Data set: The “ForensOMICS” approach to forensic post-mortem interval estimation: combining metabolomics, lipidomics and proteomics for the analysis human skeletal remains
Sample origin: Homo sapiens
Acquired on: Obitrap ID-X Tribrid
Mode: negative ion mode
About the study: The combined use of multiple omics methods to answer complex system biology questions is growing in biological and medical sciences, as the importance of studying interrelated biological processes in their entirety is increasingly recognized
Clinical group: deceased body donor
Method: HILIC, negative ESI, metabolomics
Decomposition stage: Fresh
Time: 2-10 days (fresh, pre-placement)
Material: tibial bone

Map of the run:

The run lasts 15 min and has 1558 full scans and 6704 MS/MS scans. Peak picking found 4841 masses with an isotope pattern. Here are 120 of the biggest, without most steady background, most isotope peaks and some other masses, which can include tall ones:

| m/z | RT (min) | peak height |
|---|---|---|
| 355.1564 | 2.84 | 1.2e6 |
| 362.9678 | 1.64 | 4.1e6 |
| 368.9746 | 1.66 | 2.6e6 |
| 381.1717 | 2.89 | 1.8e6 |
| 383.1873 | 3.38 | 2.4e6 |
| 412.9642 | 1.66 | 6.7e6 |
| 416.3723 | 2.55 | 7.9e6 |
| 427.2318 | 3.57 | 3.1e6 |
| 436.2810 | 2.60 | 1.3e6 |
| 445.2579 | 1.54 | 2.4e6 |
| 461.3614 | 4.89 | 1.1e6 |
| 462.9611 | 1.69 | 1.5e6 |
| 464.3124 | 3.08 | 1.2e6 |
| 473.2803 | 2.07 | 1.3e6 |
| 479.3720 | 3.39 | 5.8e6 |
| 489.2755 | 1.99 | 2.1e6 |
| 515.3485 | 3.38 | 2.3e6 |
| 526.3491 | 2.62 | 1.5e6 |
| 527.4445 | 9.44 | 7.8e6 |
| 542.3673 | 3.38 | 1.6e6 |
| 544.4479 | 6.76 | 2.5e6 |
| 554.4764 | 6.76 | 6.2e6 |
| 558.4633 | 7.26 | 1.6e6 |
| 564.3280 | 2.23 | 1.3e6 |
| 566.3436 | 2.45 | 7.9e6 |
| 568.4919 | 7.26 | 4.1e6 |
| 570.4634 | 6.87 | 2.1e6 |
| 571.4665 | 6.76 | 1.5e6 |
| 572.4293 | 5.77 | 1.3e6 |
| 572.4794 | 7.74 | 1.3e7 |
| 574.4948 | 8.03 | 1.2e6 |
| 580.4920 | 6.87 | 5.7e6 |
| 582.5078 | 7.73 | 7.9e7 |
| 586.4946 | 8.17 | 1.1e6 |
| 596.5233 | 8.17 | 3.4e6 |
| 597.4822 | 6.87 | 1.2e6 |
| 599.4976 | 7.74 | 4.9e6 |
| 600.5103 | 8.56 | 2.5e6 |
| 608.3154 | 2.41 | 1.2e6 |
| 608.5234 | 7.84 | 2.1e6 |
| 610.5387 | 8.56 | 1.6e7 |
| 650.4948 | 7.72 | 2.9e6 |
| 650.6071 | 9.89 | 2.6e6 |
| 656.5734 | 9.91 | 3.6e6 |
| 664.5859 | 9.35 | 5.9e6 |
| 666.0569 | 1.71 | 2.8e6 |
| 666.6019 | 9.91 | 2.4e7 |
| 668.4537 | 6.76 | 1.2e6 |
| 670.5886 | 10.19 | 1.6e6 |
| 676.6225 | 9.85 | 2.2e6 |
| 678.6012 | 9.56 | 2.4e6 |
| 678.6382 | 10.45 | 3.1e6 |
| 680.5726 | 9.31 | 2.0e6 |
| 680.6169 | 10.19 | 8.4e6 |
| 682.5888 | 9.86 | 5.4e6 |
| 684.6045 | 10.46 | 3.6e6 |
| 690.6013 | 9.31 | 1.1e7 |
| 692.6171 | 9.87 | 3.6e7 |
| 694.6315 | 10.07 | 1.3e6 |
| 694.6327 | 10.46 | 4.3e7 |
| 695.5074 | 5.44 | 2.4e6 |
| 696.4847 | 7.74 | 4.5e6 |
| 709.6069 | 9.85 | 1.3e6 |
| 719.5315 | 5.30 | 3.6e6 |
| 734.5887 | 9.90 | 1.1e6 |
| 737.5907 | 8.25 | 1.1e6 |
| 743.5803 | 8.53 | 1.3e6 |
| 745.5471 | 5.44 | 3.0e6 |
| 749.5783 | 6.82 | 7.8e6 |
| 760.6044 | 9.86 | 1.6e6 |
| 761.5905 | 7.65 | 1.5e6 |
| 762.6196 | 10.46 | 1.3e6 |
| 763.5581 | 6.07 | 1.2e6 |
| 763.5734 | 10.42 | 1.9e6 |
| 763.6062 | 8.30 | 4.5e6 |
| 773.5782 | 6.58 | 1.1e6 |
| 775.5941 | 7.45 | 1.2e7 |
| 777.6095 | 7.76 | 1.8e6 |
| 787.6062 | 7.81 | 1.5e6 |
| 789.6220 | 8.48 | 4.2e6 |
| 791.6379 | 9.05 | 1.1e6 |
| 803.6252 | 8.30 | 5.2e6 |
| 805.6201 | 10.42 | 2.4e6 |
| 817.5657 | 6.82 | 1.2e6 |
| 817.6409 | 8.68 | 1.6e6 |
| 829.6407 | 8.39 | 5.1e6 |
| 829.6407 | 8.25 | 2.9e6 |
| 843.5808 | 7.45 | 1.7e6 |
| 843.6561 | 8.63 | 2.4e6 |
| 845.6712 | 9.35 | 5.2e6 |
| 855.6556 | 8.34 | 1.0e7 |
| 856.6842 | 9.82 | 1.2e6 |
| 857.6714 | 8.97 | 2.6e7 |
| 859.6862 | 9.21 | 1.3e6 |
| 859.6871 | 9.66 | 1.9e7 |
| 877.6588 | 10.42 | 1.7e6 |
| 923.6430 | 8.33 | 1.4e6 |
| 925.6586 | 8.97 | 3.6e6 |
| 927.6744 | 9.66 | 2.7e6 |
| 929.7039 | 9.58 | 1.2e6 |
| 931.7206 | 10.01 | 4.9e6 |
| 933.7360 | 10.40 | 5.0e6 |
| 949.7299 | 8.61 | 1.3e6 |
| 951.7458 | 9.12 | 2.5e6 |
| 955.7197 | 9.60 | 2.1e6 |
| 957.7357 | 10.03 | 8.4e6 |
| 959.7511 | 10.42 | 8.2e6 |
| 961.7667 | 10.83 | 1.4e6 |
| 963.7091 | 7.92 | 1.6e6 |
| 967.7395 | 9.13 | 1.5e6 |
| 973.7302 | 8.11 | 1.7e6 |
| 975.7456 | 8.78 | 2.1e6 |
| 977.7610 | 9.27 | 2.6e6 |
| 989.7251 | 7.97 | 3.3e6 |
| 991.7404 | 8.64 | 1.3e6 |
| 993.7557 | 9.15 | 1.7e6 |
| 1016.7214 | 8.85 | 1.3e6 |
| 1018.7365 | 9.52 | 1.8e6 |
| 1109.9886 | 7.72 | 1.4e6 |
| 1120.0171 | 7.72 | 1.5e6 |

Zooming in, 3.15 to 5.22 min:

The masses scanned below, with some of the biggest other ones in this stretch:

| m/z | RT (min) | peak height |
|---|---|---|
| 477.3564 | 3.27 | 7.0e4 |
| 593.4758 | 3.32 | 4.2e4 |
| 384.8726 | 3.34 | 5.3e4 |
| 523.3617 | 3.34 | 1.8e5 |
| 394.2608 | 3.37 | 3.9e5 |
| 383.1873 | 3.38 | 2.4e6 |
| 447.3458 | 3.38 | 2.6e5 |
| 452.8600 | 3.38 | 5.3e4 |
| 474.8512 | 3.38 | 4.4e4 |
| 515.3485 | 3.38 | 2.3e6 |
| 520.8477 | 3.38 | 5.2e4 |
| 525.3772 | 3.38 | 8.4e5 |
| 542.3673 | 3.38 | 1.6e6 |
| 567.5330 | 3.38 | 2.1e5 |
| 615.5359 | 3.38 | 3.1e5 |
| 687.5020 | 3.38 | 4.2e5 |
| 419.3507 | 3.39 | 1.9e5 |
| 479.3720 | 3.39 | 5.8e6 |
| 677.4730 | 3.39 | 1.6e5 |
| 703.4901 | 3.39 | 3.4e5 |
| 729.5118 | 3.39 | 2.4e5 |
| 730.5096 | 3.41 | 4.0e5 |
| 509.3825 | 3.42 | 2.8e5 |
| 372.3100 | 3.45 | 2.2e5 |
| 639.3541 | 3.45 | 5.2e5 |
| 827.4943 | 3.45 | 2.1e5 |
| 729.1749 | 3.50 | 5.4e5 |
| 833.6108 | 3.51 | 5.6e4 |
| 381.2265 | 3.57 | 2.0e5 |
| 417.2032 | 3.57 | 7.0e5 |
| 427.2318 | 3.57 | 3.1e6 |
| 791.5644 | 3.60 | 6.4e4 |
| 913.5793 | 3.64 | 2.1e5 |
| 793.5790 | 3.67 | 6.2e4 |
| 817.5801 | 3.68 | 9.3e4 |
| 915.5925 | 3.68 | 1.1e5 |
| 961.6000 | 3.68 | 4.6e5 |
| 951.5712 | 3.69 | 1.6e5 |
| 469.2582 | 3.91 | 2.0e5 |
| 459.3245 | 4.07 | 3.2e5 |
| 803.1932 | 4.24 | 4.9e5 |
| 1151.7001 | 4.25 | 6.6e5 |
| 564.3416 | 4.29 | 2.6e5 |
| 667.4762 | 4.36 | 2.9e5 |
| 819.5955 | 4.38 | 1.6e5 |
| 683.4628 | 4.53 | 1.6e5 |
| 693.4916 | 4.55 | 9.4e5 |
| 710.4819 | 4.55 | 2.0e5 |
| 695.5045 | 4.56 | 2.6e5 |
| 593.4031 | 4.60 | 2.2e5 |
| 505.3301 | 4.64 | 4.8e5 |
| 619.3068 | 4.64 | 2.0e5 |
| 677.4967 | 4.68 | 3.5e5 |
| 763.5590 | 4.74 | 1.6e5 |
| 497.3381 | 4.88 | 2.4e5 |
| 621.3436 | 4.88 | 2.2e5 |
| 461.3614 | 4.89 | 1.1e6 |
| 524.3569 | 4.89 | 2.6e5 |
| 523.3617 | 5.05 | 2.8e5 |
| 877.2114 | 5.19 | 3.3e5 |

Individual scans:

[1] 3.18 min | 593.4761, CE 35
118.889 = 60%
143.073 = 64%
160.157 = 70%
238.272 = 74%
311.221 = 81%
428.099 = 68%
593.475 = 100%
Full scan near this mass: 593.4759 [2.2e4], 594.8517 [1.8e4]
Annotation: Ion formula C36H65O6-; adduct and structure open. This scan alone may not settle the call. Much of the strong signal is not assigned to this ion.

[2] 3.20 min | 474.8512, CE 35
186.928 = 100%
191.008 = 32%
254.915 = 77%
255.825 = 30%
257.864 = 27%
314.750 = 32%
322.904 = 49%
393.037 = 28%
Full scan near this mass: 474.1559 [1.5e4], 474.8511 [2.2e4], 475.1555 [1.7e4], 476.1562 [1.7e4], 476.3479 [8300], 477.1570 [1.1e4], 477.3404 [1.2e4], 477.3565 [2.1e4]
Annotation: Likely inorganic or metal-containing ion.

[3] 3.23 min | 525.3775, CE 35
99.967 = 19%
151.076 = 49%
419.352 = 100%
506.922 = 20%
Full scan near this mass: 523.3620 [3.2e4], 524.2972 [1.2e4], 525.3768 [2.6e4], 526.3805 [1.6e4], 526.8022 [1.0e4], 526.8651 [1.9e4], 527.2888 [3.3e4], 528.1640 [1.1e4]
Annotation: Tentative composition C30H53O7-. Another ion of the same compound would help confirm this.
Peak formulas, by exact mass: 419.352 = C27H47O3-; 151.076 = C9H11O2-

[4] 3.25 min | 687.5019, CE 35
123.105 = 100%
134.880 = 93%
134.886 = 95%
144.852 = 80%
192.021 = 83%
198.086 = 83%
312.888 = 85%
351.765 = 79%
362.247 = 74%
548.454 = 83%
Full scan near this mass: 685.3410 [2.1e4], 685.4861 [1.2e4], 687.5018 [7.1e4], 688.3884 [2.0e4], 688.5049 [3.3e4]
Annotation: Ion formula C38H71O10-; adduct and structure open. This scan alone may not settle the call. Much of the strong signal is not assigned to this ion.

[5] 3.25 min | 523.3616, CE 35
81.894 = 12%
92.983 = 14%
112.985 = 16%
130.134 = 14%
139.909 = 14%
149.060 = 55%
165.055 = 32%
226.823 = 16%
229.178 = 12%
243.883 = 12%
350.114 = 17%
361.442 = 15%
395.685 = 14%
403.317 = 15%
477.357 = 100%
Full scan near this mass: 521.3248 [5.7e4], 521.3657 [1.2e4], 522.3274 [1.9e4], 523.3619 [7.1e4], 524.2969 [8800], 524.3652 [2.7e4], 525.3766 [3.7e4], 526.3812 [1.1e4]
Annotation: Tentative composition C30H51O7-. This scan alone may not settle the call.
Peak formulas, by exact mass: 477.357 = C29H49O5- (loss of CH2O2); 403.317 = C26H43O3-; 229.178 = C13H25O3-; 165.055 = C9H9O3-; 149.060 = C9H9O2-

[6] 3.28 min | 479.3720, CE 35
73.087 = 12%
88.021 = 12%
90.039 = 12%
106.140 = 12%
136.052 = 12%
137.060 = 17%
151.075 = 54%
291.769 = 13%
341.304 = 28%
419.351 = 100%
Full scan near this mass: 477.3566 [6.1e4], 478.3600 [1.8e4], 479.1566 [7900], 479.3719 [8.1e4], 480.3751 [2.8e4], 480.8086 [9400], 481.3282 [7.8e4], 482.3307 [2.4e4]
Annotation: Comes out with scan 3, and together they fit one molecule, C29H52O5, as [M+HCOO]- there and [M-H]- here. So this ion is probably C29H51O5-.
Peak formulas, by exact mass: 419.351 = C27H47O3- (loss of C2H4O2); 341.304 = C21H41O3-; 151.075 = C9H11O2-; 137.060 = C8H9O2-

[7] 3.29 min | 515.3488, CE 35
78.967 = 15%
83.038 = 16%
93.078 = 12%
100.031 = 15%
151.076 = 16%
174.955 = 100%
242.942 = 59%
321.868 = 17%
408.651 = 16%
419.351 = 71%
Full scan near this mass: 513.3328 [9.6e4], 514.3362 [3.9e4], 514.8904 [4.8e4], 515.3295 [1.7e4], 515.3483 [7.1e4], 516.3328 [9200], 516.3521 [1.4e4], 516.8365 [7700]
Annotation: Comes out with scan 3, and together they fit one molecule, C29H52O5, as [M+HCOO]- there and [M+Cl]- here. The ion is then C29H52ClO5-.

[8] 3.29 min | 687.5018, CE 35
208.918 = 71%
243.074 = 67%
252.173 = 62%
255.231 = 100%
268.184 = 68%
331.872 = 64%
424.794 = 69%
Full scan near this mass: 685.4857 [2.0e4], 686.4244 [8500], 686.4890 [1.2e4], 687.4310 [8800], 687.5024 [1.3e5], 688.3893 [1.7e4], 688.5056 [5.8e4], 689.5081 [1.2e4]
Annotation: Ion formula C38H71O10-; adduct and structure open. This scan alone may not settle the call.

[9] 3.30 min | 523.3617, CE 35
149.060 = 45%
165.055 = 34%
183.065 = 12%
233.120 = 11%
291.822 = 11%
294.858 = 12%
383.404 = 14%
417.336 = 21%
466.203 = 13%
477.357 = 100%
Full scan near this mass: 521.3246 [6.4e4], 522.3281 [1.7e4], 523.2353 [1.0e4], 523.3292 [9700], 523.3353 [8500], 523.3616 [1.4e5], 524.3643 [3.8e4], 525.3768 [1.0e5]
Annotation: Tentative composition C30H51O7-.
Peak formulas, by exact mass: 477.357 = C29H49O5- (loss of CH2O2); 417.336 = C27H45O3-; 183.065 = C9H11O4-; 165.055 = C9H9O3-; 149.060 = C9H9O2-

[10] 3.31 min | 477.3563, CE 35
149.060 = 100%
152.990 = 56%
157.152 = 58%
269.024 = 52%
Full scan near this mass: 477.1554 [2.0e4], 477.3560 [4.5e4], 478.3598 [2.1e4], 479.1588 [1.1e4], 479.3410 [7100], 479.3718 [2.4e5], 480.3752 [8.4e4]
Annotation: Tentative composition C29H49O5-. Another ion of the same compound would help confirm this.

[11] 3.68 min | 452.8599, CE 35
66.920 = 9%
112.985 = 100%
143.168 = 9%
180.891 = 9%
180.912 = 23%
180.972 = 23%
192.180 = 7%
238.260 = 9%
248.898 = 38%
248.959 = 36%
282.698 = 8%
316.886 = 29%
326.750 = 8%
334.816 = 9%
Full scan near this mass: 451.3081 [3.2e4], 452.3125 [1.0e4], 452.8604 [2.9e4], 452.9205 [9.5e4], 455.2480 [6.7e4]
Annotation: Likely inorganic or metal-containing ion. The spectrum may be mixed.

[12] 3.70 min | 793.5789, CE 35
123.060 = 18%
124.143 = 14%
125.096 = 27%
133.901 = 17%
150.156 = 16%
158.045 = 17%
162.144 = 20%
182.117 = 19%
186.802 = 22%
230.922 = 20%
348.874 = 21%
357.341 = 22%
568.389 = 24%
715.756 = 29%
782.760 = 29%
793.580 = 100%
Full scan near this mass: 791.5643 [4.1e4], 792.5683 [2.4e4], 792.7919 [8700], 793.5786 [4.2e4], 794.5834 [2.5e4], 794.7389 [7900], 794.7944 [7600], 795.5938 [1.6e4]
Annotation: Tentative composition C46H81O10-. This scan alone may not settle the call. Much of the strong signal is not assigned to this ion.

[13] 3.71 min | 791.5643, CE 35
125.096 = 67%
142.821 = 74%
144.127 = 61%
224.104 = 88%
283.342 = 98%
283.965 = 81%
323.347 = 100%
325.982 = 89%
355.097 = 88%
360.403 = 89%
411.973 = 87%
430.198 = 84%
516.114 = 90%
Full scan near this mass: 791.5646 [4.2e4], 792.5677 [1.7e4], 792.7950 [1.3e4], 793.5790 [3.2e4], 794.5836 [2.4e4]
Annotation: Ion formula C46H79O10-; adduct and structure open. This scan alone may not settle the call. Much of the strong signal is not assigned to this ion.

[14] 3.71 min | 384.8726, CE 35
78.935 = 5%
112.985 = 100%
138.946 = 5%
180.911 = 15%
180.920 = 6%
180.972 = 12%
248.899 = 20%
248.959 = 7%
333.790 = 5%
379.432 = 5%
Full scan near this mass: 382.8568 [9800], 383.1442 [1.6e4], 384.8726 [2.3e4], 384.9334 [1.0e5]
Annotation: Likely inorganic or metal-containing ion. The spectrum may be mixed.

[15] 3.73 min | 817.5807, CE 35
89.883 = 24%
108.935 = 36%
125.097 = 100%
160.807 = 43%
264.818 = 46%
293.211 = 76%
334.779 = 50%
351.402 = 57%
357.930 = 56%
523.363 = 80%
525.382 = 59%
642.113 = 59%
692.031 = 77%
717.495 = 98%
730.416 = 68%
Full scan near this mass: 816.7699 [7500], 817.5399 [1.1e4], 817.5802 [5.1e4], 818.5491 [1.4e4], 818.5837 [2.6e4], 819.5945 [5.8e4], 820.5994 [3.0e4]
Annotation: Ion formula C48H81O10-; adduct and structure open. This scan alone may not settle the call.

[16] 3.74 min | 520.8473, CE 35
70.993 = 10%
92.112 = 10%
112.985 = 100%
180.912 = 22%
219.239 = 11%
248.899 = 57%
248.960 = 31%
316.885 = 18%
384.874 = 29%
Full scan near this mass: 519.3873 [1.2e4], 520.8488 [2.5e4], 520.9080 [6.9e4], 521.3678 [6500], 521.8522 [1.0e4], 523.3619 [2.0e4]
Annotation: Likely inorganic or metal-containing ion. The spectrum may be mixed.

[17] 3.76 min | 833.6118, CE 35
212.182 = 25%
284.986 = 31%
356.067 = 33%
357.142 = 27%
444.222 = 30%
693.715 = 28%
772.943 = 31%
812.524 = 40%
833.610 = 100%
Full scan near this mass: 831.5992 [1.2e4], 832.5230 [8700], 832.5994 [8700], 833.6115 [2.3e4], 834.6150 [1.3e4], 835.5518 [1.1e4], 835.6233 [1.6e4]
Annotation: Ion formula C49H85O10-; adduct and structure open. This scan alone may not settle the call. Much of the strong signal is not assigned to this ion.

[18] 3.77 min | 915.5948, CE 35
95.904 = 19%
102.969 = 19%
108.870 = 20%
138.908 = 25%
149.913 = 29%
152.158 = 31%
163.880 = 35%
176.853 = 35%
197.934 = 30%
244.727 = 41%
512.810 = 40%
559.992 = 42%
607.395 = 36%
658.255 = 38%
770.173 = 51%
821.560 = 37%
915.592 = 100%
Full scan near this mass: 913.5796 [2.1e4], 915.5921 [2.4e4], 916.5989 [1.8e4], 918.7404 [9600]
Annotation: Tentative composition C56H83O10-. Another ion of the same compound would help confirm this. Much of the strong signal is not assigned to this ion.

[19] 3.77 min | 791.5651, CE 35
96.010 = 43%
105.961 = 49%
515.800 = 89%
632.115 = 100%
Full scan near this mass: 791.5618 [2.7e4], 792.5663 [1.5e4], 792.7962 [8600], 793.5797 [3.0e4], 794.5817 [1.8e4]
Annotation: Ion formula C46H79O10-; adduct and structure open. This scan alone may not settle the call. Much of the strong signal is not assigned to this ion.

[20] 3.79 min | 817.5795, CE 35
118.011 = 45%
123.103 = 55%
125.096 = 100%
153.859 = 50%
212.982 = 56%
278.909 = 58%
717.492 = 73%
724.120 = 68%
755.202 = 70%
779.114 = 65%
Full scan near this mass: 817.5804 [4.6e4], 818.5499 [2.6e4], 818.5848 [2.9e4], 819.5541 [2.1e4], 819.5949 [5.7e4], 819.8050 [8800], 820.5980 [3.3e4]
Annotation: Ion formula C48H81O10-; adduct and structure open. This scan alone may not settle the call. Much of the strong signal is not assigned to this ion.

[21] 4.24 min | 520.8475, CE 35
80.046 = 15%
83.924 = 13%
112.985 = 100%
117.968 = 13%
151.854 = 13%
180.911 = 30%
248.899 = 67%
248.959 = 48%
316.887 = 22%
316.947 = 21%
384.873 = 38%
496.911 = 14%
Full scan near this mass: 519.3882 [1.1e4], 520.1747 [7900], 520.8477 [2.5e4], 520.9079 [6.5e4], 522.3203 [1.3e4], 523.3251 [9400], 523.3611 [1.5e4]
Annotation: Likely inorganic or metal-containing ion. The spectrum may be mixed.

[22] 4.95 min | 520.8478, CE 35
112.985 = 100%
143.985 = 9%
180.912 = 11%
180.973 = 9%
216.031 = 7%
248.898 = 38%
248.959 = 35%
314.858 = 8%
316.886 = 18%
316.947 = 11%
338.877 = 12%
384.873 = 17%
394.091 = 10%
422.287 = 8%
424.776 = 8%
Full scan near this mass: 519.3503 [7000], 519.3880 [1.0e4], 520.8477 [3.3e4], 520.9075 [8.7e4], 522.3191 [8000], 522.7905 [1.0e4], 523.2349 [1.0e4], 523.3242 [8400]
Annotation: Likely inorganic or metal-containing ion. The spectrum may be mixed.

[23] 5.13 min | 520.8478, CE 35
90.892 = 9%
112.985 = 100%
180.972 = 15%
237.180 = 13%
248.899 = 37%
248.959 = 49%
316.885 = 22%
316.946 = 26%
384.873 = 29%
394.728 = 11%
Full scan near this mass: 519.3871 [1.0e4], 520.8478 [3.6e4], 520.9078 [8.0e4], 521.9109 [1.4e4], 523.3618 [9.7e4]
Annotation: Likely inorganic or metal-containing ion. The spectrum may be mixed.

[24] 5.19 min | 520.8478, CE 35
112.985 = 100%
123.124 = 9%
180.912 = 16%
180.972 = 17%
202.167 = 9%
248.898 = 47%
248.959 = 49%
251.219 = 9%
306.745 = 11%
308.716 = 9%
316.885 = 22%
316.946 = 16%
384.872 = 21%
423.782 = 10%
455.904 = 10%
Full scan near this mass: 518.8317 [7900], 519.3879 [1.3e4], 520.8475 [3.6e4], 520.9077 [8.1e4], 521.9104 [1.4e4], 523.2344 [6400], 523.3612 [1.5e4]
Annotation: Likely inorganic or metal-containing ion. The spectrum may be mixed.

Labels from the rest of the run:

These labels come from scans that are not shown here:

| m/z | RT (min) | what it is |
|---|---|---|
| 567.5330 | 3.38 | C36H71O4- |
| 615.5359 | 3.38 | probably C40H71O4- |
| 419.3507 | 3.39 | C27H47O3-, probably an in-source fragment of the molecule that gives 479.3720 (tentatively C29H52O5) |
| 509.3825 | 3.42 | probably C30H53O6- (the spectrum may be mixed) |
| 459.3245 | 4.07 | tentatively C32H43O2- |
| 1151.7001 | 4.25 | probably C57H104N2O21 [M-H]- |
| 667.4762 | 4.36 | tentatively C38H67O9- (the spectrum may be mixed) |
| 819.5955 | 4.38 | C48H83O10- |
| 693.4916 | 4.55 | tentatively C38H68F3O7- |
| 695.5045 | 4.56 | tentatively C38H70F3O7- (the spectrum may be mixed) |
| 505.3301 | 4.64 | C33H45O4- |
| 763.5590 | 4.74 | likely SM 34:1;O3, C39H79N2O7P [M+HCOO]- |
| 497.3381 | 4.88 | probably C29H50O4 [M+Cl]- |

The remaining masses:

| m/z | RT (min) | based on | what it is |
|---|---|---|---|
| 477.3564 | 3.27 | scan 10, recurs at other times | tentatively C29H49O5- (perhaps background, or a peak's tail) |
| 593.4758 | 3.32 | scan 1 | probably C36H65O6- (the spectrum may be mixed) |
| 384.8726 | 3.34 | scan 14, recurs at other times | probably an inorganic or metal-containing ion (perhaps background, or a peak's tail) |
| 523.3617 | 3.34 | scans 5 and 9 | tentatively C30H51O7- |
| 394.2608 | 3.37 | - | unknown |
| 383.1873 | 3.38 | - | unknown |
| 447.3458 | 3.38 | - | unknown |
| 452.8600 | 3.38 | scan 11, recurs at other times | probably an inorganic or metal-containing ion (perhaps background, or a peak's tail) |
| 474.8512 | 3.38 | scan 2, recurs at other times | probably an inorganic or metal-containing ion (perhaps background, or a peak's tail) |
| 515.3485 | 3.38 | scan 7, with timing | probably [M+Cl]- of the molecule that gives 479.3720 (tentatively C29H52O5) |
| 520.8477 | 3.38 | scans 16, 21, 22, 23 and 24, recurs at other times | probably an inorganic or metal-containing ion (perhaps background, or a peak's tail) |
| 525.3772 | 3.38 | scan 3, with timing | probably [M+HCOO]- of the molecule that gives 479.3720 (tentatively C29H52O5) |
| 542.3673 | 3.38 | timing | probably [M+NO3]- of the molecule that gives 479.3720 (tentatively C29H52O5) |
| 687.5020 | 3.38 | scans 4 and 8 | probably C38H71O10- (the spectrum may be mixed) |
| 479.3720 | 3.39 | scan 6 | tentatively C29H51O5-, which with 525.3772, 515.3485, 542.3673 and 419.3507 fits [M-H]- of C29H52O5 |
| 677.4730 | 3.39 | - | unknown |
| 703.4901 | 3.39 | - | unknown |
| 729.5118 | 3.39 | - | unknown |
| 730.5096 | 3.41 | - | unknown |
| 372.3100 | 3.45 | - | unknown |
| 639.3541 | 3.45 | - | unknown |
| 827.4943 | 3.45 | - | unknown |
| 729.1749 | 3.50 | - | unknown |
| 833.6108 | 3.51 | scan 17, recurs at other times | probably C49H85O10- (the spectrum may be mixed) (perhaps background, or a peak's tail) |
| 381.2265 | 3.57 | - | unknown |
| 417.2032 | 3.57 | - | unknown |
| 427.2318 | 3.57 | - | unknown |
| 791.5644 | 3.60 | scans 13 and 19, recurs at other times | probably C46H79O10- (the spectrum may be mixed) (perhaps background, or a peak's tail) |
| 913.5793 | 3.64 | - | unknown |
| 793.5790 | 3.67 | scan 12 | tentatively C46H81O10- (the spectrum may be mixed) |
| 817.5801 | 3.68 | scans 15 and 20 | probably C48H81O10- |
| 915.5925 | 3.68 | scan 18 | tentatively C56H83O10- (the spectrum may be mixed), which with 961.6000 and 951.5712 fits [M-H]- of C56H84O10 |
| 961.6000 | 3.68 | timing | probably [M+HCOO]- of the molecule that gives 915.5925 (tentatively C56H84O10) |
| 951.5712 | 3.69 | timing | probably [M+Cl]- of the molecule that gives 915.5925 (tentatively C56H84O10) |
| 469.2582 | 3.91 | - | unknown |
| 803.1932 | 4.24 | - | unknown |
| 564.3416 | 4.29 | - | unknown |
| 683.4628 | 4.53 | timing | probably [M+Cl]- of the molecule that gives 693.4916 (tentatively C37H67F3O5) |
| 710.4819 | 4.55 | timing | probably [M+NO3]- of the molecule that gives 693.4916 (tentatively C37H67F3O5) |
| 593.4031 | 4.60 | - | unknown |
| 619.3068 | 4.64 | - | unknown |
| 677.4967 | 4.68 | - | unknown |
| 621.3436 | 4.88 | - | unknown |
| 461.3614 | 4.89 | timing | probably [M-H]- of the molecule that gives 497.3381 (C29H50O4) |
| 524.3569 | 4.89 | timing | probably [M+NO3]- of the molecule that gives 497.3381 (C29H50O4) |
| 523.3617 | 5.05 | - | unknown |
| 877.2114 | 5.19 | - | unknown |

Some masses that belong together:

- At 3.39 min, 5 masses probably come from one molecule, C29H52O5: 479.3720 [M-H]-, 525.3772 [M+HCOO]-, 515.3485 [M+Cl]-, 542.3673 [M+NO3]- and 419.3507 fragment.
- At 3.68 min, 3 masses probably come from one molecule, C56H84O10: 915.5925 [M-H]-, 961.6000 [M+HCOO]- and 951.5712 [M+Cl]-.
- At 4.55 min, 3 masses probably come from one molecule, C37H67F3O5: 693.4916 [M+HCOO]-, 683.4628 [M+Cl]- and 710.4819 [M+NO3]-.
- At 4.88 min, 3 masses probably come from one molecule, C29H50O4: 497.3381 [M+Cl]-, 461.3614 [M-H]- and 524.3569 [M+NO3]-.